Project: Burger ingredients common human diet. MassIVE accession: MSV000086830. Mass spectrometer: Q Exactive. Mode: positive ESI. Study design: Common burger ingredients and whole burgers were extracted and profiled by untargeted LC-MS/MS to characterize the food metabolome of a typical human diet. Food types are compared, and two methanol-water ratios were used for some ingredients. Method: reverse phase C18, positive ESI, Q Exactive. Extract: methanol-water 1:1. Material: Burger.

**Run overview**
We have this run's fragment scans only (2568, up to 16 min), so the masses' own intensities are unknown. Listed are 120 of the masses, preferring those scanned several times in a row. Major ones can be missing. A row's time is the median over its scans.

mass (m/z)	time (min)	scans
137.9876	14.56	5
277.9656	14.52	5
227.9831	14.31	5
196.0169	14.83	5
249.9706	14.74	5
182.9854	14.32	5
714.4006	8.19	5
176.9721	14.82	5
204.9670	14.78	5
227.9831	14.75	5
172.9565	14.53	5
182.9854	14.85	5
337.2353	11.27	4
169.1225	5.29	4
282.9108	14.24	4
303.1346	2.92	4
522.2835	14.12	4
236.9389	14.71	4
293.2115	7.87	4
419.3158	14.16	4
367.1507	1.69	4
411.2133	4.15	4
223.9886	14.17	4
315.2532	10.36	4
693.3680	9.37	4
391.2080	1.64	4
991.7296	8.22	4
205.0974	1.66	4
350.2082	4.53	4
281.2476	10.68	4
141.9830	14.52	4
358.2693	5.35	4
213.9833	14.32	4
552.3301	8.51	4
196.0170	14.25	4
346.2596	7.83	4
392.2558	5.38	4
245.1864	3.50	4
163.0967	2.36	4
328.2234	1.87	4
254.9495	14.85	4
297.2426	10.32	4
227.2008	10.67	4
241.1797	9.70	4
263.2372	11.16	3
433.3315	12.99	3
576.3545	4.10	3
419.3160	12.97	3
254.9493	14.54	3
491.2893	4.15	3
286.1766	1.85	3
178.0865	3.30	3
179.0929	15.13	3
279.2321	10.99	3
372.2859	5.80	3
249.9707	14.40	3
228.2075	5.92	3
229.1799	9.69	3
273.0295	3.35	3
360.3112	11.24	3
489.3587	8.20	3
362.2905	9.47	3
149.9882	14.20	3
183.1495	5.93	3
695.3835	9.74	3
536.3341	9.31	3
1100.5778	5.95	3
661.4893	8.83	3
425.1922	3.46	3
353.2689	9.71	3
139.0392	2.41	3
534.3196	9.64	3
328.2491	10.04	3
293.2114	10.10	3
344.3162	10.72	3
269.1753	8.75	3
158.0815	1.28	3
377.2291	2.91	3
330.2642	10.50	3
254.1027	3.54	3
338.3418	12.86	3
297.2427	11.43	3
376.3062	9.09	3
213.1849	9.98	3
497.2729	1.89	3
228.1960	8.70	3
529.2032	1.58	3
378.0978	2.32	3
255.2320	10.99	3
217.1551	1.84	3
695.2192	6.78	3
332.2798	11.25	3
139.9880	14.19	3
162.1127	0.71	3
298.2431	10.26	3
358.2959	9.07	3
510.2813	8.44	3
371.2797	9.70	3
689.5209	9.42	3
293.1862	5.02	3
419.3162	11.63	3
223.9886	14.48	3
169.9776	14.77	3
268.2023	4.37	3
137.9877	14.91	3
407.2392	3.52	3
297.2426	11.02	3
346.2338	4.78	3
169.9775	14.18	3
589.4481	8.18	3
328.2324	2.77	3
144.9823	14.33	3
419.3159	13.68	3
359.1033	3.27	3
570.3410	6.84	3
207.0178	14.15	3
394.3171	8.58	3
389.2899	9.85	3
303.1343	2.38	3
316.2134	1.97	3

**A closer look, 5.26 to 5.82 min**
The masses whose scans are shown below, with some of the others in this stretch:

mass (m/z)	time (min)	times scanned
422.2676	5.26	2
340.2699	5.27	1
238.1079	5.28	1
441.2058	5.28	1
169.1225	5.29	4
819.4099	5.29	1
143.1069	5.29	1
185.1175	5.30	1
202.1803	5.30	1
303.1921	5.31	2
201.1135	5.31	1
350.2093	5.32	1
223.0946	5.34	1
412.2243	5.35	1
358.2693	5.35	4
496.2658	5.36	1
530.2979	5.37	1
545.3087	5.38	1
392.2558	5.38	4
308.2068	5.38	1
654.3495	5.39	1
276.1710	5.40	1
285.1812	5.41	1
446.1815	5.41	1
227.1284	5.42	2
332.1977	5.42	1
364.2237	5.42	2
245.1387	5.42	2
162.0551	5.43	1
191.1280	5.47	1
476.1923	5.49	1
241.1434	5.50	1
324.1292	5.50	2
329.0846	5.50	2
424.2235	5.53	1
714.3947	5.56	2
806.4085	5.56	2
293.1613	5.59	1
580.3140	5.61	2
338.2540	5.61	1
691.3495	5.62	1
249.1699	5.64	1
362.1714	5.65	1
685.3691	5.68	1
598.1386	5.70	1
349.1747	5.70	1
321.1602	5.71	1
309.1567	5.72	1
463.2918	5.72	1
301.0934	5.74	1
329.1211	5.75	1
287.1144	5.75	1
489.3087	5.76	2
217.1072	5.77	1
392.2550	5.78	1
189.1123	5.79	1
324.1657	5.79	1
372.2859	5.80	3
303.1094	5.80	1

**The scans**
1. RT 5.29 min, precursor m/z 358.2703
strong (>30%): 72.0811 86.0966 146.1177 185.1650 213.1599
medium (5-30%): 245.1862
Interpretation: Ion C18H36N3O4+, likely [M+H]+ of C18H35N3O4; structure open.
Peaks: 72.0811 C4H10N+ | 86.0966 C5H12N+ | 146.1177 C7H16NO2+ | 185.1650 C10H21N2O+ | 213.1599 C11H21N2O2+ | 245.1862 C12H25N2O3+

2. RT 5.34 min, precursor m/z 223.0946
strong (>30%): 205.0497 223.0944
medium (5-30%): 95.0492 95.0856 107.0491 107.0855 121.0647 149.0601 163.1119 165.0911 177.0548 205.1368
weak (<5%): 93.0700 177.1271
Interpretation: The ion is C10H16NaO4+. Another ion of the same compound would help confirm this.

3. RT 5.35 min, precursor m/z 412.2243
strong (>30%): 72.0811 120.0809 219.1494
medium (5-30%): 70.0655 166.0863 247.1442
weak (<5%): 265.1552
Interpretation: Ion C23H30N3O4+, likely [M+H]+ of C23H29N3O4; structure open.
Peaks: 70.0655 C4H8N+ | 72.0811 C4H10N+ | 120.0809 C8H10N+ | 166.0863 C9H12NO2+ | 219.1494 C13H19N2O+ | 247.1442 C14H19N2O2+ | 265.1552 C14H21N2O3+

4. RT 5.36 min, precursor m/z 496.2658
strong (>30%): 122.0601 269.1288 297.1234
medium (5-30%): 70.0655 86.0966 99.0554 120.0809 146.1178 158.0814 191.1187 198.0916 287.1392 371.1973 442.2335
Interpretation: Precursor loses 3 H2O to 442.2335. Low-mass fragments fit 158.0814 C7H12NO3+, 146.1178 C7H16NO2+, 122.0601 C7H8NO+, 120.0809 C8H10N+, 99.0554 C4H7N2O+, 86.0966 C5H12N+, 70.0655 C4H8N+. Tentative formulas, best first: C24H38N3O8+, score 0.27. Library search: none.

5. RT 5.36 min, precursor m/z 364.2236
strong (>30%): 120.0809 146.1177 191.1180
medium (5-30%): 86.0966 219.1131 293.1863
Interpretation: Ion C19H30N3O4+, likely [M+H]+ of C19H29N3O4; structure open.
Ranked candidates for C19H29N3O4 [M+H]+: COC(=O)C(CC(C)C)NC(=O)C(Cc1ccccc1)NC(=O)C(C)N (in silico), p=14% | other, p=86%
Peaks: 86.0966 C5H12N+ | 120.0809 C8H10N+ | 146.1177 C7H16NO2+ | 191.1180 C11H15N2O+ | 219.1131 C12H15N2O2+ | 293.1863 C16H25N2O3+ (C3H5NO lost)

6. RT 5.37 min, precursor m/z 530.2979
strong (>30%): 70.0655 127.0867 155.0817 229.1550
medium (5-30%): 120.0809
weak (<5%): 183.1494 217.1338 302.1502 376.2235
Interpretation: Ion C27H40N5O6+, likely [M+H]+ of C27H39N5O6; structure open.
Ranked candidates for C27H39N5O6 [M+H]+: CCC(C)C(NC(=O)C1CCCN1C(=O)C(Cc1ccccc1)NC(=O)C1CCCN1C(=O)CN)C(=O)O, p=49% | CC(C)CC(NC(=O)C1CCCN1C(=O)C(Cc1ccccc1)NC(=O)C1CCCN1C(=O)CN)C(=O)O, p=21% | other, p=30%
Peaks: 70.0655 C4H8N+ | 120.0809 C8H10N+ | 127.0867 C6H11N2O+ | 155.0817 C7H11N2O2+ | 229.1550 C11H21N2O3+ | 302.1502 C16H20N3O3+

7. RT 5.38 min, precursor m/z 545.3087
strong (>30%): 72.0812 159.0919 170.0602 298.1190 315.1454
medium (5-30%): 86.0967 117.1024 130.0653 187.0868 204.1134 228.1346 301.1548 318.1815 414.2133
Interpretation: Ion C27H41N6O6+, likely [M+H]+ of C27H40N6O6; structure open.
Ranked candidates for C27H40N6O6 [M+H]+: CC(C)CC(NC(=O)C(NC(=O)C(CCC(N)=O)NC(=O)C(N)Cc1c[nH]c2ccccc12)C(C)C)C(=O)O (in silico), p=11% | CCC(C)C(NC(=O)C(NC(=O)C(CCC(N)=O)NC(=O)C(N)Cc1c[nH]c2ccccc12)C(C)C)C(=O)O (in silico), p=6% | other, p=83%
Peaks: 72.0812 C4H10N+ | 86.0967 C5H12N+ | 117.1024 C5H13N2O+ | 130.0653 C9H8N+ | 159.0919 C10H11N2+ | 170.0602 C11H8NO+ | 187.0868 C11H11N2O+ | 204.1134 C11H14N3O+ | 228.1346 C10H18N3O3+ | 298.1190 C16H16N3O3+ | 301.1548 C17H21N2O3+ | 315.1454 C16H19N4O3+ | 318.1815 C17H24N3O3+ | 414.2133 C21H28N5O4+

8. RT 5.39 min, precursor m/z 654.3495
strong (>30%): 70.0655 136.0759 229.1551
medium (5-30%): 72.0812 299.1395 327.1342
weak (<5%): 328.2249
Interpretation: [M+H]+ of C34H47N5O8; a weak lead is CC(C)CC(NC(=O)C1CCCN1C(=O)C(NC(=O)C(Cc1ccc(O)cc1)NC(=O)C(N)Cc1ccc(O)cc1)C(C)C)C(=O)O or something close to it. Likely class: Carboxylic acids and derivatives.
Ranked candidates for C34H47N5O8 [M+H]+: CC(C)CC(NC(=O)C1CCCN1C(=O)C(NC(=O)C(Cc1ccc(O)cc1)NC(=O)C(N)Cc1ccc(O)cc1)C(C)C)C(=O)O, p=22% | CCC(C)C(NC(=O)C1CCCN1C(=O)C(NC(=O)C(Cc1ccc(O)cc1)NC(=O)C(N)Cc1ccc(O)cc1)C(C)C)C(=O)O (in silico), p=9% | other, p=69%
Peaks: 70.0655 C4H8N+ | 72.0812 C4H10N+ | 136.0759 C8H10NO+ | 229.1551 C11H21N2O3+ | 299.1395 C17H19N2O3+ | 327.1342 C18H19N2O4+

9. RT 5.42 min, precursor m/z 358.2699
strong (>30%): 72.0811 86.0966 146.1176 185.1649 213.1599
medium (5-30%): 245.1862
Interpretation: Ion C18H36N3O4+, likely [M+H]+ of C18H35N3O4; structure open.
Peaks: 72.0811 C4H10N+ | 86.0966 C5H12N+ | 146.1176 C7H16NO2+ | 185.1649 C10H21N2O+ | 213.1599 C11H21N2O2+ | 245.1862 C12H25N2O3+

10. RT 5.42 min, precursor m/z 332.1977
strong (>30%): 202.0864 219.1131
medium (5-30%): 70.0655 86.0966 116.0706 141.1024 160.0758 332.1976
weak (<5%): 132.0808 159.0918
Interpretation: [M+H]+ of C18H25N3O3; a weak lead is COC(=O)C(Cc1c[nH]c2ccccc12)NC(=O)C(N)CC(C)C or something close to it. Likely class: Carboxylic acids and derivatives.
Peaks: 70.0655 C4H8N+ | 86.0966 C5H12N+ | 116.0706 C5H10NO2+ | 132.0808 C9H10N+ | 141.1024 C7H13N2O+ | 159.0918 C10H11N2+ | 160.0758 C10H10NO+ | 202.0864 C12H12NO2+ | 219.1131 C12H15N2O2+ | 332.1976 precursor

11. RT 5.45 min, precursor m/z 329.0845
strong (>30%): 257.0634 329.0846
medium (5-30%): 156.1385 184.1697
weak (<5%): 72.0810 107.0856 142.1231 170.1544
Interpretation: Formula: undetermined. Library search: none.

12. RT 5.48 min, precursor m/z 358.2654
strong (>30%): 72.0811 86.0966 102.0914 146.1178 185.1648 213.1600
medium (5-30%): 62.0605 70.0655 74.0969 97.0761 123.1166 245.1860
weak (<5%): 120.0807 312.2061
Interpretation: Low-mass fragments fit 146.1178 C7H16NO2+, 123.1166 C9H15+, 102.0914 C5H12NO+, 97.0761 C5H9N2+, 86.0966 C5H12N+, 74.0969 C4H12N+, 72.0811 C4H10N+, 70.0655 C4H8N+, 62.0605 C2H8NO+. Formula: undetermined. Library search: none.

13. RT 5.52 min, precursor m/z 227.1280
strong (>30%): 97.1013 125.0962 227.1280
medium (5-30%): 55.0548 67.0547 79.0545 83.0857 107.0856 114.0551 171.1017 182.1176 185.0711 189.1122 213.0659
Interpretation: Low-mass fragments fit 171.1017 C9H15O3+, 125.0962 C8H13O+, 107.0856 C8H11+, 97.1013 C7H13+, 83.0857 C6H11+, 79.0545 C6H7+, 67.0547 C5H7+, 55.0548 C4H7+. Formula: undetermined. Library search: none.

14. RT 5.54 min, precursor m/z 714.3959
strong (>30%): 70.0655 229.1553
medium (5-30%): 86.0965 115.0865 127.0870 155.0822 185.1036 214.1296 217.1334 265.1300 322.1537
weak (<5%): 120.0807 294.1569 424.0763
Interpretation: Low-mass fragments fit 155.0822 C7H11N2O2+, 127.0870 C6H11N2O+, 115.0865 C5H11N2O+, 86.0965 C5H12N+, 70.0655 C4H8N+. Formula: undetermined. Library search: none.

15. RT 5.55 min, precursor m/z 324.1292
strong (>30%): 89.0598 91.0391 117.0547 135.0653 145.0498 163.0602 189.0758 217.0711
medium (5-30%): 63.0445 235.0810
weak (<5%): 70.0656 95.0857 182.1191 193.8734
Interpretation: The ion is C12H22NO9+.
Peaks: 63.0445 C2H7O2+ | 89.0598 C4H9O2+ | 91.0391 C3H7O3+ | 95.0857 C7H11+ | 117.0547 C5H9O3+ | 135.0653 C5H11O4+ | 145.0498 C6H9O4+ | 163.0602 C6H11O5+ | 189.0758 C8H13O5+ | 217.0711 C9H13O6+ | 235.0810 C9H15O7+ (C3H7NO2 lost)

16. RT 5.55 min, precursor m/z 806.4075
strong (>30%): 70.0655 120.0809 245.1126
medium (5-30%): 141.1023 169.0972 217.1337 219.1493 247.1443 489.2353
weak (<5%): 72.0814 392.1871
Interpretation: Likely CC(NC(=O)C(NC(=O)C(N)Cc1ccccc1)C(C)C)C(=O)N1CCCC1C(=O)NC(Cc1ccccc1)C(=O)N1CCCC1C(=O)NC(CCC(=O)O)C(=O)O or a close isomer (C41H55N7O10, [M+H]+).
Peaks: 70.0655 C4H8N+ | 120.0809 C8H10N+ | 141.1023 C7H13N2O+ | 169.0972 C8H13N2O2+ | 217.1337 C13H17N2O+ | 219.1493 C13H19N2O+ | 245.1126 C10H17N2O5+ | 247.1443 C14H19N2O2+ | 489.2353 C24H33N4O7+

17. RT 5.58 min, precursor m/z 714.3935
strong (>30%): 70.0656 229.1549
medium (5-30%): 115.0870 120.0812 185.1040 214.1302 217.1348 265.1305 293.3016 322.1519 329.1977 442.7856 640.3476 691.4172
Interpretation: Ion C40H50F2N7O3+; neutral C40H49F2N7O3, RDBE 19; structure open.
Peaks: 70.0656 C4H8N+ | 115.0870 C5H11N2O+ | 217.1348 C10H18FN2O2+ | 229.1549 C11H21N2O3+ | 265.1305 C12H17N4O3+ | 322.1519 C22H20F2+• | 640.3476 C38H44F2N5O2+ (C2H6N2O lost)

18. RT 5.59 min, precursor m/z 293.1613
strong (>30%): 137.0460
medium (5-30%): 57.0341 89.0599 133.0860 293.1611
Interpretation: Tentative formulas, best first: C14H21N4O3+, score 0.90. Top candidate: [M+H]+ of C14H20N4O3. If C14H21N4O3+: fragment formulas: 137.0460 C5H5N4O+, 57.0341 C3H5O+. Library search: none.

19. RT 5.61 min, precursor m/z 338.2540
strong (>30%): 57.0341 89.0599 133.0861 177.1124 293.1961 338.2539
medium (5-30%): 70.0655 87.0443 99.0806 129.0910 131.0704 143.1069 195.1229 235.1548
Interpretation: Ion C16H36NO6+, likely [M+NH4]+ of C16H32O6; structure open.
Peaks: 57.0341 C3H5O+ | 87.0443 C4H7O2+ | 89.0599 C4H9O2+ | 99.0806 C6H11O+ | 129.0910 C7H13O2+ | 131.0704 C6H11O3+ | 133.0861 C6H13O3+ | 143.1069 C8H15O2+ | 177.1124 C8H17O4+ | 195.1229 C8H19O5+ | 235.1548 C11H23O5+ | 293.1961 C14H29O6+ (C2H7N lost) | 338.2539 precursor

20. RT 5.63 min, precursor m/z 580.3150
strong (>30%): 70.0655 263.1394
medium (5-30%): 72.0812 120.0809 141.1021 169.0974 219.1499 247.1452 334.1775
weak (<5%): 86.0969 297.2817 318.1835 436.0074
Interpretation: Ion C31H42N5O6+, likely [M+H]+ of C31H41N5O6; structure open.
Ranked candidates for C31H41N5O6 [M+H]+: CC(NC(=O)C(NC(=O)C(N)Cc1ccccc1)C(C)C)C(=O)N1CCCC1C(=O)NC(Cc1ccccc1)C(=O)O (in silico), p=20% | other, p=80%
Peaks: 70.0655 C4H8N+ | 72.0812 C4H10N+ | 86.0969 C5H12N+ | 120.0809 C8H10N+ | 141.1021 C7H13N2O+ | 169.0974 C8H13N2O2+ | 219.1499 C13H19N2O+ | 247.1452 C14H19N2O2+ | 263.1394 C14H19N2O3+ | 334.1775 C17H24N3O4+

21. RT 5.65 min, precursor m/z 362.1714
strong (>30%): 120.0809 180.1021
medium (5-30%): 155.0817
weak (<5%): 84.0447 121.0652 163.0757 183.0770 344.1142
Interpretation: Ion C18H24N3O5+, likely [M+H]+ of C18H23N3O5; structure open.
Peaks: 120.0809 C8H10N+ | 155.0817 C7H11N2O2+ | 180.1021 C10H14NO2+ | 183.0770 C8H11N2O3+

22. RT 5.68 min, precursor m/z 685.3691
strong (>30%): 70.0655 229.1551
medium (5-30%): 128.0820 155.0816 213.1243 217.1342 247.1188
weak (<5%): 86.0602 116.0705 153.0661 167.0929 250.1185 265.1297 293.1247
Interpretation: Ion formula probably C33H49N8O8+.
Peaks: 70.0655 C4H8N+ | 86.0602 C4H8NO+ | 128.0820 C5H10N3O+ | 155.0816 C7H11N2O2+ | 167.0929 C7H11N4O+ | 213.1243 C10H17N2O3+ | 217.1342 C13H17N2O+ | 229.1551 C11H21N2O3+ | 250.1185 C12H16N3O3+ | 265.1297 C12H17N4O3+

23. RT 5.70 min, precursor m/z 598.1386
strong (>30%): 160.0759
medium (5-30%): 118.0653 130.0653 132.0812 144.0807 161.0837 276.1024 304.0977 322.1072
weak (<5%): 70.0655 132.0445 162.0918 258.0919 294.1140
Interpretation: Low-mass fragments fit 144.0807 C10H10N+, 132.0812 C9H10N+, 130.0653 C9H8N+, 118.0653 C8H8N+. Tentative formulas, best first: C25H28NO16+, score 0.22. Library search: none.

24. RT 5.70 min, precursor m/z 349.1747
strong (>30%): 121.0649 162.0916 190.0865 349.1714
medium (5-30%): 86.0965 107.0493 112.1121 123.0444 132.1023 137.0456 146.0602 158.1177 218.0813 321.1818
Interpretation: Low-mass fragments fit 158.1177 C8H16NO2+, 137.0456 C5H5N4O+, 132.1023 C6H14NO2+, 123.0444 C7H7O2+, 121.0649 C8H9O+, 112.1121 C7H14N+, 107.0493 C7H7O+, 86.0965 C5H12N+. Tentative formulas, best first: C18H25N2O5+, score 0.16. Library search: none.

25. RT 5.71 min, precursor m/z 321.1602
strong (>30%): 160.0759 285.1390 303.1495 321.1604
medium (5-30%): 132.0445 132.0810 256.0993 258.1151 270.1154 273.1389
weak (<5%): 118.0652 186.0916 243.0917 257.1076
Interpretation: [M+H]+ of C20H20N2O2; best candidate, uncertain: OCCc1c(-c2[nH]c3ccccc3c2CCO)[nH]c2ccccc12.
Ranked candidates for C20H20N2O2 [M+H]+: OCCc1c(-c2[nH]c3ccccc3c2CCO)[nH]c2ccccc12, p=53% | CC(O)(c1[nH]c2ccccc2c1CCO)c1c[nH]c2ccccc12 (in silico), p=3% | other, p=44%
Peaks: 118.0652 C8H8N+ | 132.0445 C8H6NO+ | 132.0810 C9H10N+ | 160.0759 C10H10NO+ | 186.0916 C12H12NO+ | 243.0917 C17H11N2+ | 257.1076 C18H13N2+ | 258.1151 C18H14N2+• | 270.1154 C19H14N2+• | 273.1389 C19H17N2+ (CH4O2 lost) | 285.1390 C20H17N2+ (2 H2O lost) | 303.1495 C20H19N2O+ (H2O lost) | 321.1604 precursor

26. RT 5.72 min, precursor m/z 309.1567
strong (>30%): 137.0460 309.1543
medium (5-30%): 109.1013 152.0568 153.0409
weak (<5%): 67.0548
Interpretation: Low-mass fragments fit 137.0460 C5H5N4O+, 109.1013 C8H13+. Tentative formulas, best first: C14H21N4O4+, score 0.08. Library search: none.

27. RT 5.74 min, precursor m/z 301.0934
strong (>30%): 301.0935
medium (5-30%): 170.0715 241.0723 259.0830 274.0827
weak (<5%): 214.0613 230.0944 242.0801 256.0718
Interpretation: Ion C14H13N4O4+, likely [M+H]+ of C14H12N4O4; structure open.
Peaks: 170.0715 C10H8N3+ | 214.0613 C11H8N3O2+ (C3H5NO2 lost) | 241.0723 C12H9N4O2+ (C2H4O2 lost) | 242.0801 C12H10N4O2+• | 256.0718 C13H10N3O3+ (CH3NO lost) | 259.0830 C12H11N4O3+ (C2H2O lost) | 274.0827 C13H12N3O4+ (HCN lost) | 301.0935 precursor

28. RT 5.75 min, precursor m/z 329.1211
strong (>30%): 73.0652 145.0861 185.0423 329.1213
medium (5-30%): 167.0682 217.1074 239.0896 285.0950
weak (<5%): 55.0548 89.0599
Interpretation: Ion C13H22NaO8+, likely [M+Na]+ of C13H22O8; structure open.
Peaks: 55.0548 C4H7+ | 73.0652 C4H9O+ | 145.0861 C7H13O3+ | 167.0682 C7H12NaO3+ | 185.0423 C6H10NaO5+ | 217.1074 C10H17O5+ | 239.0896 C10H16NaO5+ (C3H6O3 lost) | 285.0950 C11H18NaO7+ (C2H4O lost) | 329.1213 precursor

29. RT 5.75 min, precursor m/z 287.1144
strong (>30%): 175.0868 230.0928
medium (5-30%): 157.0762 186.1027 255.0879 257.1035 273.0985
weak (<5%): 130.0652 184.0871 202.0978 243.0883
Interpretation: Ion C14H15N4O3+, likely [M+H]+ of C14H14N4O3; structure open.
Ranked candidates for C14H14N4O3 [M+H]+: 10-(methoxymethyl)-7,8-dimethylbenzo[g]pteridine-2,4-dione, COCn1c2nc(=O)[nH]c(=O)c-2nc2cc(C)c(C)cc21, p=32% | 10-(2-hydroxyethyl)-7,8-dimethylbenzo[g]pteridine-2,4-dione, Cc1cc2nc3c(=O)[nH]c(=O)nc-3n(CCO)c2cc1C, p=8% | COCn1c(=O)nc(O)c2nc3cc(C)c(C)cc3nc21 (in silico), p=4% | Cc1cc2c(cc1C)[n+]([O-])c1c(=O)n(C)c(=O)nc-1n2C, p=3% | other, p=53%
Peaks: 157.0762 C10H9N2+ | 175.0868 C10H11N2O+ | 186.1027 C11H12N3+ | 202.0978 C11H12N3O+ (C3H3NO2 lost) | 230.0928 C12H12N3O2+ (C2H3NO lost) | 243.0883 C12H11N4O2+ (C2H4O lost) | 255.0879 C13H11N4O2+ (CH4O lost) | 257.1035 C13H13N4O2+ (CH2O lost) | 273.0985 C13H13N4O3+ (CH2 lost)

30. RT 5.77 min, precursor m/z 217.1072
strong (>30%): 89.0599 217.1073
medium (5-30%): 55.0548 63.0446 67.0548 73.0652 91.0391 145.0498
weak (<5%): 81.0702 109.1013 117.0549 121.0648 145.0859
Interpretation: Ion formula probably C10H17O5+. The call may need more than this one scan.
Peaks: 55.0548 C4H7+ | 63.0446 C2H7O2+ | 67.0548 C5H7+ | 73.0652 C4H9O+ | 81.0702 C6H9+ | 89.0599 C4H9O2+ | 91.0391 C3H7O3+ | 117.0549 C5H9O3+ | 145.0498 C6H9O4+ (C4H8O lost) | 145.0859 C7H13O3+ (C3H4O2 lost) | 217.1073 precursor

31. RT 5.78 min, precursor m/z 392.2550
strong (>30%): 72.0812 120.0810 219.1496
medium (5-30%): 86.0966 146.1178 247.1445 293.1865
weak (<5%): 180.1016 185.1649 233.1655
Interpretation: Ion C21H34N3O4+, likely [M+H]+ of C21H33N3O4; structure open.
Peaks: 72.0812 C4H10N+ | 86.0966 C5H12N+ | 120.0810 C8H10N+ | 146.1178 C7H16NO2+ | 185.1649 C10H21N2O+ | 219.1496 C13H19N2O+ | 247.1445 C14H19N2O2+ | 293.1865 C16H25N2O3+ (C5H9NO lost)

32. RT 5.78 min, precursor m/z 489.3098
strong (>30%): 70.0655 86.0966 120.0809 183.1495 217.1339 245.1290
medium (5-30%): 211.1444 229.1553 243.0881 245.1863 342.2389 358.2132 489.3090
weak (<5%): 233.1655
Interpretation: Ion C26H41N4O5+, likely [M+H]+ of C26H40N4O5; structure open.
Ranked candidates for C26H40N4O5 [M+H]+: CCC(C)C(NC(=O)C(NC(=O)C1CCCN1C(=O)C(N)Cc1ccccc1)C(C)CC)C(=O)O (in silico), p=8% | CCC(C)C(NC(=O)C1CCCN1C(=O)C(N)Cc1ccccc1)C(=O)NC(CC(C)C)C(=O)O (in silico), p=4% | CCC(C)C(NC(=O)C(CC(C)C)NC(=O)C1CCCN1C(=O)C(N)Cc1ccccc1)C(=O)O (in silico), p=3% | other, p=85%
Peaks: 70.0655 C4H8N+ | 86.0966 C5H12N+ | 120.0809 C8H10N+ | 183.1495 C10H19N2O+ | 211.1444 C11H19N2O2+ | 217.1339 C13H17N2O+ | 229.1553 C11H21N2O3+ | 233.1655 C14H21N2O+ | 243.0881 C12H11N4O2+ | 245.1290 C14H17N2O2+ | 245.1863 C12H25N2O3+ | 342.2389 C17H32N3O4+ | 358.2132 C20H28N3O3+ | 489.3090 precursor

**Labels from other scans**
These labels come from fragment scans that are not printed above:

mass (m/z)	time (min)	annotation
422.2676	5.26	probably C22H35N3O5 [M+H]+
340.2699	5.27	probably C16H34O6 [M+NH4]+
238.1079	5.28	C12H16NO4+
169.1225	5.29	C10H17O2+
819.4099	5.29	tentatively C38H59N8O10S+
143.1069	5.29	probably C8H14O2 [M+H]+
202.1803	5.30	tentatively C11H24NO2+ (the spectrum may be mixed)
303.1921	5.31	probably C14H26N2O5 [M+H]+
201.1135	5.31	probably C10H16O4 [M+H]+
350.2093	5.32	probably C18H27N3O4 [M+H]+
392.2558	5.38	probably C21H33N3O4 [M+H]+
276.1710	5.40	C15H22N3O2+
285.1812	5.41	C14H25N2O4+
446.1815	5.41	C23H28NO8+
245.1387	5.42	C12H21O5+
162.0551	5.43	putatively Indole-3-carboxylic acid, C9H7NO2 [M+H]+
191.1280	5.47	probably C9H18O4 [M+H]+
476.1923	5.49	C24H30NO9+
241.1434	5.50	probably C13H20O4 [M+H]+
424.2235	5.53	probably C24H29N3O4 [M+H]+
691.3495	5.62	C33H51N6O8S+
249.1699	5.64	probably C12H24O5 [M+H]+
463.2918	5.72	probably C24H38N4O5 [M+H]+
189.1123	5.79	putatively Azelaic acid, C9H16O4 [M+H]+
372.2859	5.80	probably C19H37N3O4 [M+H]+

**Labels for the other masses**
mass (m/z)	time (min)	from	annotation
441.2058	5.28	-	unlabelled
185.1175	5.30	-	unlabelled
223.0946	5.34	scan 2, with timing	probably [M+Na]+ of the molecule that gives 201.1135 (C10H16O4)
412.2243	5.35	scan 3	probably C23H29N3O4 [M+H]+
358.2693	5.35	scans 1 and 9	probably C18H35N3O4 [M+H]+
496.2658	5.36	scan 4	unlabelled
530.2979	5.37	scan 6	probably C27H39N5O6 [M+H]+
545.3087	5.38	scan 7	probably C27H40N6O6 [M+H]+
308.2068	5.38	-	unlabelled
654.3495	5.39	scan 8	tentatively CC(C)CC(NC(=O)C1CCCN1C(=O)C(NC(=O)C(Cc1ccc(O)cc1)NC(=O)C(N)Cc1ccc(O)cc1)C(C)C)C(=O)O or an isomer, C34H47N5O8 [M+H]+
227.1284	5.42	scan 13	unlabelled
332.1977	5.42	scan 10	tentatively COC(=O)C(Cc1c[nH]c2ccccc12)NC(=O)C(N)CC(C)C or an isomer, C18H25N3O3 [M+H]+
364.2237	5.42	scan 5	probably C19H29N3O4 [M+H]+
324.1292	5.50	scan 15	C12H22NO9+
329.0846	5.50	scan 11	unlabelled
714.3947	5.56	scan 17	C40H50F2N7O3+
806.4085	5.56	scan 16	likely CC(NC(=O)C(NC(=O)C(N)Cc1ccccc1)C(C)C)C(=O)N1CCCC1C(=O)NC(Cc1ccccc1)C(=O)N1CCCC1C(=O)NC(CCC(=O)O)C(=O)O or an isomer, C41H55N7O10 [M+H]+
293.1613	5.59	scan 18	unlabelled
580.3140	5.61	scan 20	probably C31H41N5O6 [M+H]+
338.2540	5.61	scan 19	probably C16H32O6 [M+NH4]+
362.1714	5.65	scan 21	probably C18H23N3O5 [M+H]+
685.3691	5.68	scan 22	tentatively C33H49N8O8+
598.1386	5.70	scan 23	unlabelled
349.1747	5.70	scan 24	unlabelled
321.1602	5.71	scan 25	tentatively OCCc1c(-c2[nH]c3ccccc3c2CCO)[nH]c2ccccc12, C20H20N2O2 [M+H]+
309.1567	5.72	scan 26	unlabelled
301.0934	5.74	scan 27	probably C14H12N4O4 [M+H]+
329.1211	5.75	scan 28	probably C13H22O8 [M+Na]+
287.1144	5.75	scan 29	probably C14H14N4O3 [M+H]+
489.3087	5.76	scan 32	probably C26H40N4O5 [M+H]+
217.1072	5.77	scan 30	tentatively C10H17O5+
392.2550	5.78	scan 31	probably C21H33N3O4 [M+H]+
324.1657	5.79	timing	probably [M+NH4]+ of the molecule that gives 329.1211 (C13H22O8)
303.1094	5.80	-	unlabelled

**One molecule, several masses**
- At 5.31 min, 2 masses probably come from one molecule, C10H16O4: 201.1135 [M+H]+ and 223.0946 [M+Na]+.
- At 5.75 min, 2 masses probably come from one molecule, C13H22O8: 329.1211 [M+Na]+ and 324.1657 [M+NH4]+.